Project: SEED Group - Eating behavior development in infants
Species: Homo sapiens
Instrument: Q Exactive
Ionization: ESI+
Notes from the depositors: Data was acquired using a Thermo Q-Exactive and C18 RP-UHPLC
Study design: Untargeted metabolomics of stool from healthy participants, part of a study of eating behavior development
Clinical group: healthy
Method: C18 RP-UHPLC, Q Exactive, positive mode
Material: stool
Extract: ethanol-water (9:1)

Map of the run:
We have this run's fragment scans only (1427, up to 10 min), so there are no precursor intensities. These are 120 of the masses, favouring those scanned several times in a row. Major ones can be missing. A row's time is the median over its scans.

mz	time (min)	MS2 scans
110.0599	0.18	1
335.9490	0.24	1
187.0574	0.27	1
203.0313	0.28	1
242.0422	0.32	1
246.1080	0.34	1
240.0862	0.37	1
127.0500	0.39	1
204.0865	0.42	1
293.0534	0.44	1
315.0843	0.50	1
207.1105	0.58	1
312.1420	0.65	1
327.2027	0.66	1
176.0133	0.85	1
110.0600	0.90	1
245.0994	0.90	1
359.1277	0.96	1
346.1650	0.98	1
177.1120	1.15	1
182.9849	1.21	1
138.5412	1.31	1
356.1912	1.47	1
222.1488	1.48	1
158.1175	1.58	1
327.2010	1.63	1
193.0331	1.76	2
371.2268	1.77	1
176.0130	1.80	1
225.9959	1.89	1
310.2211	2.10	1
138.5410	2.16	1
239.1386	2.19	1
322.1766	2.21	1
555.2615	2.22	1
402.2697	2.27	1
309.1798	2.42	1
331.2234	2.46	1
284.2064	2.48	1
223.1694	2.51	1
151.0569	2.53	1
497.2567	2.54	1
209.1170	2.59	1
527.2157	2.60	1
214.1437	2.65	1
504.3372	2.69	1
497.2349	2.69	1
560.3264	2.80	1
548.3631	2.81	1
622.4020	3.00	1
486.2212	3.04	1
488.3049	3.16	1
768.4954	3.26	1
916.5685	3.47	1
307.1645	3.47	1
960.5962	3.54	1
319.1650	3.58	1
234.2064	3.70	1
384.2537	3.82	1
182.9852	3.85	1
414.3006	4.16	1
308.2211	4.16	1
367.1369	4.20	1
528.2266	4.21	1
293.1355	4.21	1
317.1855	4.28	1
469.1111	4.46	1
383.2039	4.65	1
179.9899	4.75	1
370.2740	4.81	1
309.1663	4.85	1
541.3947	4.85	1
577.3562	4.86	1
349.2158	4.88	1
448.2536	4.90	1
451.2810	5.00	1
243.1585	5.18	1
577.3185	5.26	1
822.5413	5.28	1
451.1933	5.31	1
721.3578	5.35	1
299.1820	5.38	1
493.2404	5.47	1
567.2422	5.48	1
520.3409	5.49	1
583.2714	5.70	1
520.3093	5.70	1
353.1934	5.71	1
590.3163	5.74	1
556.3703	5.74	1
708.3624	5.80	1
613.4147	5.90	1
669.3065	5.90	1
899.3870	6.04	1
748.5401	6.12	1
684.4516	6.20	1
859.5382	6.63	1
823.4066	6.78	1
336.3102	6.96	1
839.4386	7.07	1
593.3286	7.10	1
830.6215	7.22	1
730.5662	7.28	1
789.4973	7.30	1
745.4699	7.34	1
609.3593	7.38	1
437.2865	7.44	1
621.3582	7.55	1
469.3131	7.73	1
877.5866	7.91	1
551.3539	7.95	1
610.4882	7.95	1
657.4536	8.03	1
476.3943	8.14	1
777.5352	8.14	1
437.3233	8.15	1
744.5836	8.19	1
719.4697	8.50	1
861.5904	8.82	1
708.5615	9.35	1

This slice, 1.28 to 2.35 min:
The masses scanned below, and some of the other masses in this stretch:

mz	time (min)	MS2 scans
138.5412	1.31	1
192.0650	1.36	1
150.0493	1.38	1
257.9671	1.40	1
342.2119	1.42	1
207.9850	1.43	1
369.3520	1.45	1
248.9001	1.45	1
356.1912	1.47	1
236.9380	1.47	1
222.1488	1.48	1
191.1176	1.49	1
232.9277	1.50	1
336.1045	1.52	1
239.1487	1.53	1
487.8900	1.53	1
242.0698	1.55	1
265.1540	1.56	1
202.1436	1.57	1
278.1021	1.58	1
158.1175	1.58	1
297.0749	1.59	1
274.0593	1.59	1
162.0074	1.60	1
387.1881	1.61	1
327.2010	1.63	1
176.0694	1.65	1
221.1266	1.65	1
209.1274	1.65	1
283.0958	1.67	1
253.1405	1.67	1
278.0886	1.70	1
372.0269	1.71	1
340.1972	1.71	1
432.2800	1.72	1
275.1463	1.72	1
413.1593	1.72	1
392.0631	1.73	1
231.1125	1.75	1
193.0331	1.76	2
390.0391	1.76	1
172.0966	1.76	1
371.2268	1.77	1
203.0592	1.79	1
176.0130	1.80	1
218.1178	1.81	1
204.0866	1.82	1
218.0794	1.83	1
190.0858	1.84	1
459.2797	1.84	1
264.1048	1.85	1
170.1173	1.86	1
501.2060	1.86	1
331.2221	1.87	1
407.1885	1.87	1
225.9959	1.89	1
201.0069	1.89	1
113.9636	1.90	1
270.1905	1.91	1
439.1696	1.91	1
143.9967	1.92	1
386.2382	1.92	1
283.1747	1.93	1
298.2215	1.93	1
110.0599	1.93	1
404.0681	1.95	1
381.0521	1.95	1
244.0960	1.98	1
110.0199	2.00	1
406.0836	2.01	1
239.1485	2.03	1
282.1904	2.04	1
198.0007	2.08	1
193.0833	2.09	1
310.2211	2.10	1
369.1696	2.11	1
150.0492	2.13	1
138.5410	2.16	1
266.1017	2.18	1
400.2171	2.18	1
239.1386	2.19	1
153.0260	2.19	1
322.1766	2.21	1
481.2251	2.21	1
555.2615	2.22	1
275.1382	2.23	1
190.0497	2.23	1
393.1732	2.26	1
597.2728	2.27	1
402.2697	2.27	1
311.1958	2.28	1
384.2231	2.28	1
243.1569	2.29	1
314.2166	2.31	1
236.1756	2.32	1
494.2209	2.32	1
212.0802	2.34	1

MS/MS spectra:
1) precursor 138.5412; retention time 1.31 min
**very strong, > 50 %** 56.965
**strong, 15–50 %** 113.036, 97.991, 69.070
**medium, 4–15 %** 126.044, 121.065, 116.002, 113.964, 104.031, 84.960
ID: Unknown.

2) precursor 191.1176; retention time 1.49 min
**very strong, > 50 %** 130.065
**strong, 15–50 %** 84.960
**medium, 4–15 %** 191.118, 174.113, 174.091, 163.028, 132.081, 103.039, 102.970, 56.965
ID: Ion formula C11H15N2O+; adduct and structure open. Likely class: Indoles and derivatives.
Peak assignments: 191.118: C11H15N2O+ (precursor) | 174.091: C11H12NO+ (NH3 lost) | 132.081: C9H10N+ (C2H5NO lost) | 130.065: C9H8N+ (C2H7NO lost)

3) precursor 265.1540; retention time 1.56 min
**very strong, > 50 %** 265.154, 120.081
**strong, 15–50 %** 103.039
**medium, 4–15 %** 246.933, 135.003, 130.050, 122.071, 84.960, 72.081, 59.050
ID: Ion C14H21N2O3+, likely [M+H]+ of C14H20N2O3; structure open. Likely class: Carboxylic acids and derivatives.
Peak assignments: 265.154: C14H21N2O3+ (precursor) | 130.050: C5H8NO3+ | 120.081: C8H10N+ | 103.039: C4H7O3+ | 72.081: C4H10N+ | 59.050: C3H7O+
Candidates for C14H20N2O3 [M+H]+, with the chance of each: Phenylalanylvaline, CC(C)C(NC(=O)C(N)Cc1ccccc1)C(=O)O, p=28% | CC(C)C(NC(=O)CNCc1ccccc1)C(=O)O, p=9% | other, p=63%

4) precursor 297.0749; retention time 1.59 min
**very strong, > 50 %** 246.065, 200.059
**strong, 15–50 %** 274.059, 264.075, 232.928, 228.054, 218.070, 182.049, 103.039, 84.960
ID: Low-mass fragments fit 103.039 C4H7O3+. Formula candidates: C9H17N2O7S+ 0.08.

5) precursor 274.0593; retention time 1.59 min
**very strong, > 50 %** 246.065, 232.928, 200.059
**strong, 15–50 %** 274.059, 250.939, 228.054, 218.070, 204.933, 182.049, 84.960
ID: Losses from the precursor: CO to 246.065, CH2O2 to 228.054, C2H2O3 to 200.059.

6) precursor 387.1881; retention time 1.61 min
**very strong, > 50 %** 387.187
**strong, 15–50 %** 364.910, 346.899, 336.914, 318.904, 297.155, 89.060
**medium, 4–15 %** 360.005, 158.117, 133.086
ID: Low-mass fragments fit 158.117 C8H16NO2+, 89.060 C4H9O2+.

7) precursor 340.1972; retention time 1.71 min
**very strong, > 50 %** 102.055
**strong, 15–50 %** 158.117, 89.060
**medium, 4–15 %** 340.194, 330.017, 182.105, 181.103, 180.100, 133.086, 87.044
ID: Ion C14H30NO8+, likely [M+H]+ of C14H29NO8; structure open. Likely class: Carboxylic acids and derivatives.
Peak assignments: 340.194: C14H30NO8+ (precursor) | 158.117: C8H16NO2+ | 102.055: C4H8NO2+ | 89.060: C4H9O2+ | 87.044: C4H7O2+

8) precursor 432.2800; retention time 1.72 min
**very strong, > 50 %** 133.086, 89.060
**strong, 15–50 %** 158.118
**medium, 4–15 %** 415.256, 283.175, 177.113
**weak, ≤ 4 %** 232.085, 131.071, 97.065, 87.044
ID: Ion formula C18H42NO10+; adduct and structure open. Likely class: Organooxygen compounds.
Peak assignments: 283.175: C12H27O7+ | 177.113: C8H17O4+ | 158.118: C8H16NO2+ | 89.060: C4H9O2+

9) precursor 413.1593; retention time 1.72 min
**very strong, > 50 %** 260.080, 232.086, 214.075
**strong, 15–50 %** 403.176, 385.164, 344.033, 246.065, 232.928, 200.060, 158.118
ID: Losses from the precursor: CO to 385.164. Low-mass fragments fit 158.118 C8H16NO2+.

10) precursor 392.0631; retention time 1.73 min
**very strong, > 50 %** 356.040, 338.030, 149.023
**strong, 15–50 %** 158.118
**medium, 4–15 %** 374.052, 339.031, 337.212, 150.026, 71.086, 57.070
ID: Losses from the precursor: H2O to 374.052. Low-mass fragments fit 158.118 C8H16NO2+, 71.086 C5H11+, 57.070 C4H9+. Formula candidates: C18H18NO5S2+ 0.14.

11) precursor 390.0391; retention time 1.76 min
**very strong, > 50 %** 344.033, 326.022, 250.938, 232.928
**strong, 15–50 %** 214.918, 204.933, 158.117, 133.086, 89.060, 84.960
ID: Low-mass fragments fit 89.060 C4H9O2+.

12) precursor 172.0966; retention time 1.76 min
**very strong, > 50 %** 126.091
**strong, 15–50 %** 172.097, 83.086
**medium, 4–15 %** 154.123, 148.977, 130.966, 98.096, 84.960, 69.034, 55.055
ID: Ion C8H14NO3+, likely [M+H]+ of C8H13NO3; structure open. Likely class: Carboxylic acids and derivatives.
Peak assignments: 172.097: C8H14NO3+ (precursor) | 126.091: C7H12NO+ (CH2O2 lost) | 98.096: C6H12N+ (C2H2O3 lost) | 83.086: C6H11+ (C2H3NO3 lost) | 69.034: C4H5O+ | 55.055: C4H7+
Candidates for C8H13NO3 [M+H]+, with the chance of each: Levetiracetam acid, CCC(C(=O)O)N1CCCC1=O, p=7% | CC1(C)CC(=O)NC(C(=O)O)C1 (in silico), p=3% | other, p=90%

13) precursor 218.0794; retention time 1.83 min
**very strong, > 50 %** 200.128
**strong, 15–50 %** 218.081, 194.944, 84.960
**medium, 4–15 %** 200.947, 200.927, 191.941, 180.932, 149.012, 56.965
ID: Unassigned.

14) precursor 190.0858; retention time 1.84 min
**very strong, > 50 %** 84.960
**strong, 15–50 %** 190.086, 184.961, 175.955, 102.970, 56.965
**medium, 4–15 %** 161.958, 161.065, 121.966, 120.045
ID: Best ion formula, uncertain: C11H12NO2+. This ion alone may not settle the call. Some main peaks are unassigned, so the spectrum may be mixed.

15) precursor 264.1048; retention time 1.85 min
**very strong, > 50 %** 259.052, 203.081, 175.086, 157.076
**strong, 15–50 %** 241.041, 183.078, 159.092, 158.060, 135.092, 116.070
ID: Unassigned.

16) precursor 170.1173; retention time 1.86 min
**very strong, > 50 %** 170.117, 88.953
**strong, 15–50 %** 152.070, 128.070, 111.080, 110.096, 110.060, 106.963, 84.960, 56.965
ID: Ion formula C9H16NO2+; adduct and structure open.

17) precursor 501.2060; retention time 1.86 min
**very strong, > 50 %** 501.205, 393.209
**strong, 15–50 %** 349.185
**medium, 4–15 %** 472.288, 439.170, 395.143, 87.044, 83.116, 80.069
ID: Best ion formula, uncertain: C18H39NaO12P+. This ion alone may not settle the call.
Peak assignments: 501.205: C18H39NaO12P+ (precursor) | 439.170: C16H33NaO10P+ (C2H6O2 lost) | 395.143: C14H29NaO9P+ | 393.209: C16H34NaO9+ | 349.185: C16H29O8+ | 87.044: C4H7O2+

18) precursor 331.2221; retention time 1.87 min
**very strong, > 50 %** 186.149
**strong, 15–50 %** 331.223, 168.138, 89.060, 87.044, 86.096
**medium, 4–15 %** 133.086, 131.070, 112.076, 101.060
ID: Ion C16H31N2O5+, likely [M+H]+ of C16H30N2O5; structure open. Likely class: Carboxylic acids and derivatives. A better scan would help confirm this.
Peak assignments: 331.223: C16H31N2O5+ (precursor) | 186.149: C10H20NO2+ | 168.138: C10H18NO+ | 131.070: C6H11O3+ | 112.076: C6H10NO+ | 101.060: C5H9O2+ | 89.060: C4H9O2+ | 87.044: C4H7O2+ | 86.096: C5H12N+

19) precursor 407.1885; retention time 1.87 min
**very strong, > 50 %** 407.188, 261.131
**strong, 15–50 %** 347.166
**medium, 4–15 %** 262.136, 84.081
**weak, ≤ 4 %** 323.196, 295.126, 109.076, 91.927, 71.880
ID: Ion C16H32NaO10+, likely [M+Na]+ of C16H32O10; structure open.
Peak assignments: 407.188: C16H32NaO10+ (precursor) | 347.166: C14H28NaO8+ (C2H4O2 lost) | 261.131: C10H22NaO6+
Candidates for C16H32O10 [M+Na]+, with the chance of each: CC1OC(OCCOCCOCCOCCOCCO)C(O)C(O)C1O (in silico), p=12% | other, p=88%

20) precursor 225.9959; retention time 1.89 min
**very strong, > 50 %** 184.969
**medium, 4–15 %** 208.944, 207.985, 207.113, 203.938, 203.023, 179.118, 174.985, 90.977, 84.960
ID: Likely inorganic or metal-containing ion.

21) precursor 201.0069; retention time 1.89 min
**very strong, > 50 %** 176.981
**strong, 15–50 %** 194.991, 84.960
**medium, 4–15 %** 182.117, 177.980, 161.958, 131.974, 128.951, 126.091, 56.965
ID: Likely inorganic or metal-containing ion.

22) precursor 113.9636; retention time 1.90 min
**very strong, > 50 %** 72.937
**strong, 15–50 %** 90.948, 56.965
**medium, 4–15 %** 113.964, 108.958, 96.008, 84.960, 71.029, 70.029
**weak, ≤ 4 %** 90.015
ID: Probably not a sample metabolite as such: iron adduct ion, FeC2H4NO+.

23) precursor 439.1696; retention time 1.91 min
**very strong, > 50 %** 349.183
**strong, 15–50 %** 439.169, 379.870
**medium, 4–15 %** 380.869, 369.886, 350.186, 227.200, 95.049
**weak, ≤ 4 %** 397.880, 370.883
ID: Best ion formula, uncertain: C16H33NaO10P+. This ion alone may not settle the call.

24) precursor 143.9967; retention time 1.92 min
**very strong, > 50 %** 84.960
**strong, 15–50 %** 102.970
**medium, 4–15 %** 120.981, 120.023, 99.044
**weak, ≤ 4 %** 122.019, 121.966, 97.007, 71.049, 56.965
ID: Likely inorganic or metal-containing ion. A better scan would help confirm this.

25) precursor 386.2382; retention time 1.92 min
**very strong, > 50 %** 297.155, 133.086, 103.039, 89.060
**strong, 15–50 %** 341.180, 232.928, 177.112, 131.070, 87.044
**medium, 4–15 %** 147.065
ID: Probably not a sample metabolite as such: magnesium adduct ion, MgC18H36NO6+.

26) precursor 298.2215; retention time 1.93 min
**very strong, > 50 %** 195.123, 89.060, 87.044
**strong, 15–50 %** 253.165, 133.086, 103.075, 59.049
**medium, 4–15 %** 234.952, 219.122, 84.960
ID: Best ion formula, uncertain: C13H32NO6+.
Peak assignments: 253.165: C11H25O6+ (C2H7N lost) | 195.123: C8H19O5+ | 103.075: C5H11O2+ | 89.060: C4H9O2+ | 87.044: C4H7O2+ | 59.049: C3H7O+

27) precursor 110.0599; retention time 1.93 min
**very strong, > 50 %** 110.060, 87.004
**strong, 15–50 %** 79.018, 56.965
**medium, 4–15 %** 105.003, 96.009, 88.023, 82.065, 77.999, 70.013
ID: Ion formula C6H8NO+; adduct and structure open. Possibly formed in the source. Some main peaks are unassigned, so the spectrum may be mixed.

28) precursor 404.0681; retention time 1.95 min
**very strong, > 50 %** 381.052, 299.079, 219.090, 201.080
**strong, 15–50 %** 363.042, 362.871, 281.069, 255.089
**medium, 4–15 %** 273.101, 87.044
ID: Low-mass fragments fit 87.044 C4H7O2+.

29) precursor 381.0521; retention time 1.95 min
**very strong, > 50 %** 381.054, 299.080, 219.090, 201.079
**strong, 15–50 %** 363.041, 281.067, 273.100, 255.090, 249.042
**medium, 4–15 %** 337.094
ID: Losses from the precursor: H2O to 363.041.

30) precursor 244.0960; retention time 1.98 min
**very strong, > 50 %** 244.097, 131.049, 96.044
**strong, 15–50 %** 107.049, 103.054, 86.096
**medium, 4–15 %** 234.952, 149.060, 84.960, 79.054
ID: Best ion formula, uncertain: C14H14NO3+.
Peak assignments: 244.097: C14H14NO3+ (precursor) | 149.060: C9H9O2+ (C5H5NO lost) | 131.049: C9H7O+ | 107.049: C7H7O+ | 103.054: C8H7+ | 96.044: C5H6NO+ | 79.054: C6H7+

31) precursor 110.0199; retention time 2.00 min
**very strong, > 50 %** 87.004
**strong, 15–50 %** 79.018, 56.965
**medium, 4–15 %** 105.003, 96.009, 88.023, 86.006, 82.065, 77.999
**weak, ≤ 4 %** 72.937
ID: Likely inorganic or metal-containing ion. A better scan would help confirm this.

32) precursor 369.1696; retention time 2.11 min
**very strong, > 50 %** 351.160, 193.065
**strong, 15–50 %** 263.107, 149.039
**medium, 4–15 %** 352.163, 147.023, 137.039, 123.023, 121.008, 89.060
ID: Precursor ion composition C22H25O5+; no structure assigned.
Peak assignments: 351.160: C22H23O4+ (H2O lost) | 263.107: C18H15O2+ | 193.065: C14H9O+

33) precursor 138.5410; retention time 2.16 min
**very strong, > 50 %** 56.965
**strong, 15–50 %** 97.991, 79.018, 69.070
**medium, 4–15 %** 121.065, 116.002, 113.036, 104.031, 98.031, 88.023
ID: No confident match or formula.

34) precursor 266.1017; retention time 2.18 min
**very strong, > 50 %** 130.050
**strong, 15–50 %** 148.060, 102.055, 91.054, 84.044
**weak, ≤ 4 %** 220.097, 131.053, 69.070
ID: N-Phenylacetylglutamic acid, C13H15NO5, [M+H]+, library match (level 2). SMILES O=C(O)CCC(NC(=O)Cc1ccccc1)C(=O)O. Belongs to Organic acids and derivatives / Carboxylic acids and derivatives.
Peak assignments: 220.097: C12H14NO3+ (CH2O2 lost) | 148.060: C5H10NO4+ | 130.050: C5H8NO3+ | 102.055: C4H8NO2+ | 91.054: C7H7+ benzyl/tropylium | 84.044: C4H6NO+

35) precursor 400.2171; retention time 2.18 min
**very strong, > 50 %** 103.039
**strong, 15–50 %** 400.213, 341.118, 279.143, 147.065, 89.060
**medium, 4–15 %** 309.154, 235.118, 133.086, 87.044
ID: Ion C16H34NO10+, likely [M+NH4]+ of C16H30O10; structure open. Likely class: Carboxylic acids and derivatives.
Peak assignments: 400.213: C16H34NO10+ (precursor) | 309.154: C13H25O8+ (C3H9NO2 lost) | 279.143: C12H23O7+ | 235.118: C10H19O6+ | 147.065: C6H11O4+ | 103.039: C4H7O3+ | 89.060: C4H9O2+ | 87.044: C4H7O2+
Candidates for C16H30O10 [M+NH4]+, with the chance of each: COC(=O)CCOCCOCCOCCOCCOCCOCC(=O)O, p=14% | CCOC(=O)COCCOCCOCCOCCOCCOCC(=O)O (in silico), p=11% | other, p=75%

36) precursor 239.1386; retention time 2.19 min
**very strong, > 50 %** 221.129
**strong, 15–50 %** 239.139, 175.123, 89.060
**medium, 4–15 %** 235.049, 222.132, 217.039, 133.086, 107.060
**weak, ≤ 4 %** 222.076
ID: Ion C12H19N2O3+, likely [M+H]+ of C12H18N2O3; structure open. Likely class: Carboxylic acids and derivatives.
Peak assignments: 239.139: C12H19N2O3+ (precursor) | 221.129: C12H17N2O2+ (H2O lost) | 175.123: C11H15N2+ (CH2O2 + H2O lost) | 107.060: C6H7N2+

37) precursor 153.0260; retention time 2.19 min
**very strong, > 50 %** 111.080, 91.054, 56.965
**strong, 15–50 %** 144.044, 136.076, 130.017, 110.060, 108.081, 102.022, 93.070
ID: Low-mass fragments fit 91.054 C7H7+.

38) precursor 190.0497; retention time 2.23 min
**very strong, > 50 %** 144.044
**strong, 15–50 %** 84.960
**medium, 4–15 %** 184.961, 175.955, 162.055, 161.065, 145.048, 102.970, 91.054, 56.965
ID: Ion C10H8NO3+, likely [M+H]+ of C10H7NO3; structure open.
Peak assignments: 162.055: C9H8NO2+ (CO lost) | 144.044: C9H6NO+ (CH2O2 lost) | 91.054: C7H7+ (C3HNO3 lost)
Candidates for C10H7NO3 [M+H]+, with the chance of each: 3-Indoleglyoxylic acid, O=C(O)C(=O)c1c[nH]c2ccccc12, p=33% | 8-hydroxy-2-quinolinecarboxylic acid, O=C(O)c1ccc2cccc(O)c2n1, p=5% | Kynurenic acid, O=C(O)c1cc(=O)c2ccccc2[nH]1, p=4% | other, p=58%

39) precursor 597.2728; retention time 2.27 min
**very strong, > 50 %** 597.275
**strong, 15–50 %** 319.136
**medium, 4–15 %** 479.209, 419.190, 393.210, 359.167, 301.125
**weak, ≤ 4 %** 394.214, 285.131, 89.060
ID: Low-mass fragments fit 89.060 C4H9O2+.

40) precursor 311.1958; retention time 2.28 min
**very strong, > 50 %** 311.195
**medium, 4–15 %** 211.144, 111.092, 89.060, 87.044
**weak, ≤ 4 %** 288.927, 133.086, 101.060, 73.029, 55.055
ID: Best ion formula, uncertain: C16H27N2O4+. This ion alone may not settle the call.
Peak assignments: 311.195: C16H27N2O4+ (precursor) | 211.144: C11H19N2O2+ | 111.092: C6H11N2+ | 101.060: C5H9O2+ | 87.044: C4H7O2+ | 73.029: C3H5O2+ | 55.055: C4H7+

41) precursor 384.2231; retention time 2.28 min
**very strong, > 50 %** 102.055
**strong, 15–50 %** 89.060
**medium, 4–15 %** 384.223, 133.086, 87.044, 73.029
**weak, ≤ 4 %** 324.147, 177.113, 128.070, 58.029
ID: Ion C16H34NO9+, likely [M+H]+ of C16H33NO9; structure open. Likely class: Carboxylic acids and derivatives.
Peak assignments: 384.223: C16H34NO9+ (precursor) | 102.055: C4H8NO2+ | 89.060: C4H9O2+ | 87.044: C4H7O2+ | 73.029: C3H5O2+
Candidates for C16H33NO9 [M+H]+, with the chance of each: CNC(=O)OCCOCCOCCOCCOCCOCCOCCO, p=24% | NC(=O)COCCOCCOCCOCCOCCOCCOCCO (in silico), p=12% | other, p=64%

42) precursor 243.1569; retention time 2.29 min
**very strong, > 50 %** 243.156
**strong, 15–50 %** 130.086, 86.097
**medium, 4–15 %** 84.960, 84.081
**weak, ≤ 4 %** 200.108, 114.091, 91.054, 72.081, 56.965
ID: Low-mass fragments fit 86.097 C5H12N+, 84.081 C5H10N+, 72.081 C4H10N+.

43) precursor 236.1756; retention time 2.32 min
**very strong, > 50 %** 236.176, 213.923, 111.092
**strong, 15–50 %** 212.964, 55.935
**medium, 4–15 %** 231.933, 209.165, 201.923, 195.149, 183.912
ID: Best ion formula, uncertain: C13H22N3O+. The call may need more than this one scan.

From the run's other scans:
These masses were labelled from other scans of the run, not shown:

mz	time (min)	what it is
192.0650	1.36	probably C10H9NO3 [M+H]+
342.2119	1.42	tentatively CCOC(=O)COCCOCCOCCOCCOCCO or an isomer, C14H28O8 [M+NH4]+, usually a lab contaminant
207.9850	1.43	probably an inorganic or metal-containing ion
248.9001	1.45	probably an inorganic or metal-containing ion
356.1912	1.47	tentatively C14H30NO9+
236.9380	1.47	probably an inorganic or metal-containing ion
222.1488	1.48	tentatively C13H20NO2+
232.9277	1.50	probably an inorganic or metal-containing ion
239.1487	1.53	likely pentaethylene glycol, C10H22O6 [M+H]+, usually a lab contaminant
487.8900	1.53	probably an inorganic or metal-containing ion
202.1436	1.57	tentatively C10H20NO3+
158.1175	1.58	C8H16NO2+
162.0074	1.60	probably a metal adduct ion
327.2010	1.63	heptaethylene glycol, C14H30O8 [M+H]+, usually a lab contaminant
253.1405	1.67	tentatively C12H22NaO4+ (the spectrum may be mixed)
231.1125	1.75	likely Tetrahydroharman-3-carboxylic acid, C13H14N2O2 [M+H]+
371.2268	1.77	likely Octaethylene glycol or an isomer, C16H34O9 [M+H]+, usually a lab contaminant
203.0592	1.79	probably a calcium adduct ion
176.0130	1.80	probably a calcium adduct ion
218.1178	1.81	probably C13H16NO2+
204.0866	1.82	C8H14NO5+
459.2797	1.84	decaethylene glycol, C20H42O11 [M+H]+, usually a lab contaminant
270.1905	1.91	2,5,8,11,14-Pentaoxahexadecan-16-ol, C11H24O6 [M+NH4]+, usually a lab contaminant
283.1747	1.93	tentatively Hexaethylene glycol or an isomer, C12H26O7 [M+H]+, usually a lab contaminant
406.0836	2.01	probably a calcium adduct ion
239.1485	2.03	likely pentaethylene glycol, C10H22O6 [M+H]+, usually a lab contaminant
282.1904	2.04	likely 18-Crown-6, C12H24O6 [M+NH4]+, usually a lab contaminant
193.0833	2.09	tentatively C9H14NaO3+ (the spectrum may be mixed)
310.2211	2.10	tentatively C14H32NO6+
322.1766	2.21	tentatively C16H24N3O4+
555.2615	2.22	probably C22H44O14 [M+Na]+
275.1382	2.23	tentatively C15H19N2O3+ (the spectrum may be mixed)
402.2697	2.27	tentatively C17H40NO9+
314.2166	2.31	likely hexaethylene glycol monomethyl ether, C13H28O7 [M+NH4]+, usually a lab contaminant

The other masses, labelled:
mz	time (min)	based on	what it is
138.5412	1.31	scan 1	unknown
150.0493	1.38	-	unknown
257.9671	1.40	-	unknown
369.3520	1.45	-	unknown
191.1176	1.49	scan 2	C11H15N2O+
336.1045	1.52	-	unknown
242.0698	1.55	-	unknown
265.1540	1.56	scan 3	probably C14H20N2O3 [M+H]+
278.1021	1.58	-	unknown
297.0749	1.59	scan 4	unknown
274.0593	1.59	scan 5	unknown
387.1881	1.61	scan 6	unknown
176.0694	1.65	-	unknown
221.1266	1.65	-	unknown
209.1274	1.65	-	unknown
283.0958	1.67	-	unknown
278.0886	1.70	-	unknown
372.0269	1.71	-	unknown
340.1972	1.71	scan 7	probably C14H29NO8 [M+H]+
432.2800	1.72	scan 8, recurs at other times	C18H42NO10+ (perhaps background, or a peak's tail)
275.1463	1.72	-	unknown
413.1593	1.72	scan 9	unknown
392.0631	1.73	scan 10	unknown
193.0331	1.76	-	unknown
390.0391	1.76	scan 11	unknown
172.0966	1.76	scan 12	probably C8H13NO3 [M+H]+
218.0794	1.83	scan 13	unknown
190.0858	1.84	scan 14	tentatively C11H12NO2+ (the spectrum may be mixed)
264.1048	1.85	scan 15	unknown
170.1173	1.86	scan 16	probably C9H16NO2+
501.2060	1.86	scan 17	tentatively C18H39NaO12P+
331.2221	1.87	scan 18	probably C16H30N2O5 [M+H]+
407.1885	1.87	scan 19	probably C16H32O10 [M+Na]+
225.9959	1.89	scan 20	probably an inorganic or metal-containing ion
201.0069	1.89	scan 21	probably an inorganic or metal-containing ion
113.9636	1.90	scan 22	probably an iron adduct ion
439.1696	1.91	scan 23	tentatively C16H33NaO10P+
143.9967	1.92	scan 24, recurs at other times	probably an inorganic or metal-containing ion (perhaps background, or a peak's tail)
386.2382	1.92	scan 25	probably a magnesium adduct ion
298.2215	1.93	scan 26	tentatively C13H32NO6+
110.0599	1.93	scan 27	probably C6H8NO+ (the spectrum may be mixed)
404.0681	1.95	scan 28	unknown
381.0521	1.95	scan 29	unknown
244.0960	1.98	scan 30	tentatively C14H14NO3+
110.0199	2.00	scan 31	probably an inorganic or metal-containing ion
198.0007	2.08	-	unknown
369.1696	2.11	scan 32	C22H25O5+
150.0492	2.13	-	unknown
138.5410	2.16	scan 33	unknown
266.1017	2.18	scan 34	putatively N-Phenylacetylglutamic acid, C13H15NO5 [M+H]+
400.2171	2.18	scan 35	probably C16H30O10 [M+NH4]+
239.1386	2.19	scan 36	probably C12H18N2O3 [M+H]+
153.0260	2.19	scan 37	unknown
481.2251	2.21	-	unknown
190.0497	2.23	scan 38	probably C10H7NO3 [M+H]+
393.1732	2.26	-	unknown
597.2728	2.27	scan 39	unknown
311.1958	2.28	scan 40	tentatively C16H27N2O4+
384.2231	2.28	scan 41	probably C16H33NO9 [M+H]+, in a PEG-type series, so probably a contaminant
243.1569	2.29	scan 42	unknown
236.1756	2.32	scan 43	tentatively C13H22N3O+
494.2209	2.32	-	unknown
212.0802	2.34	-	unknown